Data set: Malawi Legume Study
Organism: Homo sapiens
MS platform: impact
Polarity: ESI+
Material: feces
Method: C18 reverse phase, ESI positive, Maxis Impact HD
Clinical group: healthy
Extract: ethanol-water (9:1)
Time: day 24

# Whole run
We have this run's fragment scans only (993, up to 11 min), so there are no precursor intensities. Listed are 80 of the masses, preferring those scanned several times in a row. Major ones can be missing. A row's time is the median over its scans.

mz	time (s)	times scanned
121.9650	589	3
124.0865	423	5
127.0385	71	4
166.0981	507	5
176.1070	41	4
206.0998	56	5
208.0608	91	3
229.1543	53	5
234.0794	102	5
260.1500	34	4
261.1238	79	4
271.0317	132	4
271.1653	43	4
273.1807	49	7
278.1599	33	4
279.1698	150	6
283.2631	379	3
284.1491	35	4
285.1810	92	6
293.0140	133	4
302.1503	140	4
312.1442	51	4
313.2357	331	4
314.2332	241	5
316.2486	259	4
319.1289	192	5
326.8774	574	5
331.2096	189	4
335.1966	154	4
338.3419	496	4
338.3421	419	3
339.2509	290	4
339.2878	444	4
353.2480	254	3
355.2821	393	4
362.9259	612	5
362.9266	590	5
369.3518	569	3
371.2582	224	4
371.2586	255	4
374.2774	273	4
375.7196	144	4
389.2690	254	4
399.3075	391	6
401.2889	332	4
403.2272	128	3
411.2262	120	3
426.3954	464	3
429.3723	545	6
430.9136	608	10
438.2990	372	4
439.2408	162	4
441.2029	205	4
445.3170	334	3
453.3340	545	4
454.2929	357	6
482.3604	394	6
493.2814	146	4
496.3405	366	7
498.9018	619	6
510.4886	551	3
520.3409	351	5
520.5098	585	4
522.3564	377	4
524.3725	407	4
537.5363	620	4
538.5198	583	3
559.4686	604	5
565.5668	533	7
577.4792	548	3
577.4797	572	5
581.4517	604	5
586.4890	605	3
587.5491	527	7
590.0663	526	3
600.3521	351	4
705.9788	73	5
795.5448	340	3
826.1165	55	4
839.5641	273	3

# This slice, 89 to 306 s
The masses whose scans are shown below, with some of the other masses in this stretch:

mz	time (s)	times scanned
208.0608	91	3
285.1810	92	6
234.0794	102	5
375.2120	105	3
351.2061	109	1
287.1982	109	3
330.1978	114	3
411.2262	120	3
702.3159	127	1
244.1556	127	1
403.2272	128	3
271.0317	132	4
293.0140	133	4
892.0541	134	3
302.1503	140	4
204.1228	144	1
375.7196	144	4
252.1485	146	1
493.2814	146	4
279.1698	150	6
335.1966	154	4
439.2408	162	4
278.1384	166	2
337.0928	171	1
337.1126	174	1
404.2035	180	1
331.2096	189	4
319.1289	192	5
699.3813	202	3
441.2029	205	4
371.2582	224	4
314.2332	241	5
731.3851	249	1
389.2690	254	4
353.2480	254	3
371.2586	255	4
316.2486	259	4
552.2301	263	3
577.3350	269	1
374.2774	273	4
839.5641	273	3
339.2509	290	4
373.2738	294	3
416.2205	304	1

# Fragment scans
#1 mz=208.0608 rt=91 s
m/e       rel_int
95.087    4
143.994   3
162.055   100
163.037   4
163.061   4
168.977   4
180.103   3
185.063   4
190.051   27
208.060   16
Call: Ion C10H10NO4+, likely [M+H]+ of C10H9NO4; structure open. A better scan would help confirm this.
Assigned peaks: m/z 162.055 C9H8NO2+ loss of CH2O2; m/z 190.051 C10H8NO3+ loss of H2O; m/z 208.060 C10H10NO4+ precursor

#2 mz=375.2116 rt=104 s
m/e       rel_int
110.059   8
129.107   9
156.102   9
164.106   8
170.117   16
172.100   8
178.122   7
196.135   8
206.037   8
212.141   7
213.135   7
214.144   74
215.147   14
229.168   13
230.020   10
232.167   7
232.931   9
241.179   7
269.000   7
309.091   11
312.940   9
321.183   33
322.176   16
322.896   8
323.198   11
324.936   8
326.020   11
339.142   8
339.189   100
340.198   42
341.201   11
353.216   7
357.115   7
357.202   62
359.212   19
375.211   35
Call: Ion C17H31N2O7+, likely [M+H]+ of C17H30N2O7; structure open. A better scan would help confirm this.
Assigned peaks: m/z 110.059 C6H8NO+; m/z 156.102 C8H14NO2+; m/z 164.106 C10H14NO+; m/z 170.117 C9H16NO2+; m/z 178.122 C11H16NO+; m/z 214.144 C11H20NO3+; m/z 241.179 C14H25O3+; m/z 321.183 C17H25N2O4+ loss of 3 H2O; m/z 339.189 C17H27N2O5+ loss of 2 H2O; m/z 357.202 C17H29N2O6+ loss of H2O; m/z 375.211 C17H31N2O7+ precursor

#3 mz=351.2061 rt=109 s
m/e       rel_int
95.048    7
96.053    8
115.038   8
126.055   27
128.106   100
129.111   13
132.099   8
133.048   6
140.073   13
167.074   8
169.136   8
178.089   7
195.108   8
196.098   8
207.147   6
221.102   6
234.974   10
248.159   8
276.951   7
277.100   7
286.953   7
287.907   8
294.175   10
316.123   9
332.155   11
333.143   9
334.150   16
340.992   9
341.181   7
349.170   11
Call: Best ion formula, uncertain: C22H27N2O2+.
Assigned peaks: m/z 95.048 C6H7O+; m/z 126.055 C6H8NO2+; m/z 128.106 C7H14NO+

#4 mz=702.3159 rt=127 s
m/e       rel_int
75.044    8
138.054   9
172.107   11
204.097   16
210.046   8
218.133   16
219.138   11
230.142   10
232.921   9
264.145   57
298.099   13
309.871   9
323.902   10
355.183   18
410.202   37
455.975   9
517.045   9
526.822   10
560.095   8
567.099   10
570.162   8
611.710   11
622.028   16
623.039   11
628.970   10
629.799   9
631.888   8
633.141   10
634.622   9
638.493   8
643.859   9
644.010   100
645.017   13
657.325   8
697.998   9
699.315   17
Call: Best ion formula, uncertain: C34H49NNaO13+. Another ion of the same compound would help confirm this. Some main peaks are unassigned, so the spectrum may be mixed.

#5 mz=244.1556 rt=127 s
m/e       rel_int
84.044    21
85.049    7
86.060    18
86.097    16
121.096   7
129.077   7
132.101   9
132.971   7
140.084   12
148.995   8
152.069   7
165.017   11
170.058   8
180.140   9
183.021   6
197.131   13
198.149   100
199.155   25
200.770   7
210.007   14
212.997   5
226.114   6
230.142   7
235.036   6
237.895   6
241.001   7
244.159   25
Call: Best ion formula, uncertain: C12H22NO4+. Likely class: Carboxylic acids and derivatives.
Assigned peaks: m/z 84.044 C4H6NO+; m/z 86.060 C4H8NO+; m/z 86.097 C5H12N+; m/z 132.101 C6H14NO2+; m/z 198.149 C11H20NO2+ loss of CH2O2

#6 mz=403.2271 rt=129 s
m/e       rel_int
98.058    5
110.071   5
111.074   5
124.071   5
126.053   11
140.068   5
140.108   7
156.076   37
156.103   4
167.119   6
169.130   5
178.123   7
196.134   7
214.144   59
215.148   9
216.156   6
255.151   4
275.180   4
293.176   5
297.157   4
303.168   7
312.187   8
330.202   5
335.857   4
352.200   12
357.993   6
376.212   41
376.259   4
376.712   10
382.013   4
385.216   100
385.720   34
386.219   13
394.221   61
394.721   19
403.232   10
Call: Losses from the precursor: H2O to 385.216. Small ions: 167.119 C9H15N2O+, 140.108 C8H14NO+. No formula scored well. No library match.

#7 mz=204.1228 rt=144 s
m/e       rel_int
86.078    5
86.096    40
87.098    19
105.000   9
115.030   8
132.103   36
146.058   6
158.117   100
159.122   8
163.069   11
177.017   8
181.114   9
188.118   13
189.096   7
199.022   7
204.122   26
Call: The ion is C9H18NO4+. Likely class: Carboxylic acids and derivatives. A better scan would help confirm this.
Assigned peaks: m/z 86.096 C5H12N+; m/z 158.117 C8H16NO2+ loss of CH2O2; m/z 204.122 C9H18NO4+ precursor

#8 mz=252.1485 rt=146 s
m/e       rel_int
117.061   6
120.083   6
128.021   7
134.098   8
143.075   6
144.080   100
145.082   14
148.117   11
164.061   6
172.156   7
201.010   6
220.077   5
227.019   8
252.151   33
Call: Tentative formulas, best first: C16H18N3+ 0.15. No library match.

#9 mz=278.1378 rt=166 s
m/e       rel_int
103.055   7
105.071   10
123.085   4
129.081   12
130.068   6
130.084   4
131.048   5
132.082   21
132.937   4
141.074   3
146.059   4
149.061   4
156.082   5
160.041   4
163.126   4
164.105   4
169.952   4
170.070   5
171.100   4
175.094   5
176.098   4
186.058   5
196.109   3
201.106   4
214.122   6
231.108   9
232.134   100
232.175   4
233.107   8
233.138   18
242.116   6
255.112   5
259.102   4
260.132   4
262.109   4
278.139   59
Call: Ion C15H20NO4+, likely [M+H]+ of C15H19NO4; structure open.
Assigned peaks: m/z 103.055 C8H7+; m/z 105.071 C8H9+; m/z 131.048 C9H7O+; m/z 132.082 C9H10N+; m/z 146.059 C9H8NO+; m/z 214.122 C14H16NO+ loss of CH2O2 + H2O; m/z 232.134 C14H18NO2+ loss of CH2O2; m/z 242.116 C15H16NO2+ loss of 2 H2O; m/z 278.139 C15H20NO4+ precursor

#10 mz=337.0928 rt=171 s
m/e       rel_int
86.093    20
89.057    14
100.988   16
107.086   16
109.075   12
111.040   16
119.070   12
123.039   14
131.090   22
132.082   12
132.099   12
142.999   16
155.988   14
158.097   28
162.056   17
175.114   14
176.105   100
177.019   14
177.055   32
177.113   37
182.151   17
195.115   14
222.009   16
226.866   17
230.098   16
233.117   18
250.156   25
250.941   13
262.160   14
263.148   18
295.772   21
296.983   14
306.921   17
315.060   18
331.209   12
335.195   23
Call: Small ions: 158.097 C11H12N+, 142.999 C5H3O5+, 119.070 C5H11O3+, 107.086 C8H11+. No formula scored well. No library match.

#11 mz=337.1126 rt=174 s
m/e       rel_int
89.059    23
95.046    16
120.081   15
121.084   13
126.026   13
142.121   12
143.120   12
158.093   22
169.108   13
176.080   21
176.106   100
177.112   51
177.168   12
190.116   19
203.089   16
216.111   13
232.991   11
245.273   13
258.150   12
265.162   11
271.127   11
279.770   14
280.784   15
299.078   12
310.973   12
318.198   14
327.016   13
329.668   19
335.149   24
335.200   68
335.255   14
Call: Small ions: 120.081 C8H10N+, 89.059 C4H9O2+. No formula scored well. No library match.

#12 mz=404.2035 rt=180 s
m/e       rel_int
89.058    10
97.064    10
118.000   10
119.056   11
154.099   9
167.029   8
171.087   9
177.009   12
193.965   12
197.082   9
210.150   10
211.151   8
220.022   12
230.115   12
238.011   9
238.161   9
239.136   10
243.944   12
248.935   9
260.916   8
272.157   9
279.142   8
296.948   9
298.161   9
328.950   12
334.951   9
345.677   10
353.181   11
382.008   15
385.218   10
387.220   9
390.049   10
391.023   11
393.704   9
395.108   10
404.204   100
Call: Best ion formula, uncertain: C20H31NNaO6+. Another ion of the same compound would help confirm this.

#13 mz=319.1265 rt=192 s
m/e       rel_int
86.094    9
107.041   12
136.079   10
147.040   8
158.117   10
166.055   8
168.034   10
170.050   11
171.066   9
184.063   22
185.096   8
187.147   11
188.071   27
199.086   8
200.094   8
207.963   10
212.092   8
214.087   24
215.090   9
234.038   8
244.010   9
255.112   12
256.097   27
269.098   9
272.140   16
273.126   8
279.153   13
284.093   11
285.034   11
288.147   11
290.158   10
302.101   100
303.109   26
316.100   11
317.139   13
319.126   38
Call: Losses from the precursor: NH3 to 302.101, CH2O2 + H2O to 255.112. Tentative formulas, best first: C16H19N2O5+ 0.52. If C16H19N2O5+: fragments: 302.101 C16H16NO5+, 284.093 C16H14NO4+, 256.097 C15H14NO3+, 255.112 C15H15N2O2+, 234.038 C11H8NO5+, 214.087 C13H12NO2+, 212.092 C10H14NO4+, 199.086 C12H11N2O+, 188.071 C11H10NO2+, 187.147 C14H19+, 185.096 C13H13O+, 171.066 C8H11O4+, 147.040 C4H7N2O4+. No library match.

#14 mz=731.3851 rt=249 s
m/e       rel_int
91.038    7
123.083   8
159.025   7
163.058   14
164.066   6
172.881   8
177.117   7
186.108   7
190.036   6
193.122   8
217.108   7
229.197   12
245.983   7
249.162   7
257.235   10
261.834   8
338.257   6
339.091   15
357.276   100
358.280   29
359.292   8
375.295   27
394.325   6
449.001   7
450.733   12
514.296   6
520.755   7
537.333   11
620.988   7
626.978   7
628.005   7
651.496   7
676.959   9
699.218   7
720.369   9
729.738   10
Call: Best ion formula, uncertain: C36H59O15+.
Assigned peaks: m/z 91.038 C3H7O3+; m/z 193.122 C12H17O2+; m/z 217.108 C10H17O5+; m/z 249.162 C19H21+; m/z 339.091 C12H19O11+; m/z 357.276 C24H37O2+; m/z 359.292 C24H39O2+

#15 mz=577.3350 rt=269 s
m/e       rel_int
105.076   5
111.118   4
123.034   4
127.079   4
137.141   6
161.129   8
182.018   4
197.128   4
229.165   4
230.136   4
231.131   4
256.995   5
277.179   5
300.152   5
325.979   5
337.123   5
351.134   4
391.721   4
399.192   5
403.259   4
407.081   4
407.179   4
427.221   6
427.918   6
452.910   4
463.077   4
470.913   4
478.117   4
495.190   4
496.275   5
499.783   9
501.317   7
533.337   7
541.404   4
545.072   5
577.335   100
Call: The ion is C30H50NaO9+. Another ion of the same compound would help confirm this.

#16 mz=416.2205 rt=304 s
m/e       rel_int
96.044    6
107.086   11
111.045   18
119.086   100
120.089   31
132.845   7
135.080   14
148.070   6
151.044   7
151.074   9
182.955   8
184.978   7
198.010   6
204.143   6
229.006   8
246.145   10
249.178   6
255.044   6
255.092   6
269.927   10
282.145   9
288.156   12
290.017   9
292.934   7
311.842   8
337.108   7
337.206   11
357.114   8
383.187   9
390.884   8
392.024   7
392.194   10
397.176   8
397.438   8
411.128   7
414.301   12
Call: Small ions: 119.086 C9H11+, 111.045 C6H7O2+, 107.086 C8H11+. No formula scored well. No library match.

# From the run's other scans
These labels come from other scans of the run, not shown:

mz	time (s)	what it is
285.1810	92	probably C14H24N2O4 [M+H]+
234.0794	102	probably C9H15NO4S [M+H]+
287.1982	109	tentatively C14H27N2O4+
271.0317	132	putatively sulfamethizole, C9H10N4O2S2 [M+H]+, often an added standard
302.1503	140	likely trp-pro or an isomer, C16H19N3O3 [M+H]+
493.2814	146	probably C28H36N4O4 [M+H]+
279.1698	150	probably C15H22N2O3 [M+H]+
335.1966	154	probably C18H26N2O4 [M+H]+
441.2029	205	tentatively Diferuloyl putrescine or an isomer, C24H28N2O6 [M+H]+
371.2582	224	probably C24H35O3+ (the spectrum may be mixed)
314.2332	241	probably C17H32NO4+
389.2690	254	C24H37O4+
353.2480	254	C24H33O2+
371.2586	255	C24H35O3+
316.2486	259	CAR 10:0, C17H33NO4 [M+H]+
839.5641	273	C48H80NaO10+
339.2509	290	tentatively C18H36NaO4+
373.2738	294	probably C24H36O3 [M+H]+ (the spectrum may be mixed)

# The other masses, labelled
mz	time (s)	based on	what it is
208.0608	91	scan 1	probably C10H9NO4 [M+H]+
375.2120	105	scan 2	probably C17H30N2O7 [M+H]+
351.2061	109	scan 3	tentatively C22H27N2O2+
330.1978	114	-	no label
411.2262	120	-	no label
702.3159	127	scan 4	tentatively C34H49NNaO13+ (the spectrum may be mixed)
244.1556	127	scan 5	tentatively C12H22NO4+
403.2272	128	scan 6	no label
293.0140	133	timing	probably [M+Na]+ of the molecule that gives 271.0317 (putatively sulfamethizole), often an added standard
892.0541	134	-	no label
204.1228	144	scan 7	probably C9H18NO4+
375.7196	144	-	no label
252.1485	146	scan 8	no label
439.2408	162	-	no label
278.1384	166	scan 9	probably C15H19NO4 [M+H]+
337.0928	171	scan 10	no label
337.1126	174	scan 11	no label
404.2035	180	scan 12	tentatively C20H31NNaO6+
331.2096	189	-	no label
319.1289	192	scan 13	no label
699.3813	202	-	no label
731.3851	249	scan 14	tentatively C36H59O15+
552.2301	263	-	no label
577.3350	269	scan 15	probably C30H50NaO9+
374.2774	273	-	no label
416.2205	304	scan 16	no label

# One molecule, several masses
- At 132 s, 2 masses probably come from one molecule, putatively sulfamethizole (C9H10N4O2S2), often an added standard: 271.0317 [M+H]+ and 293.0140 [M+Na]+.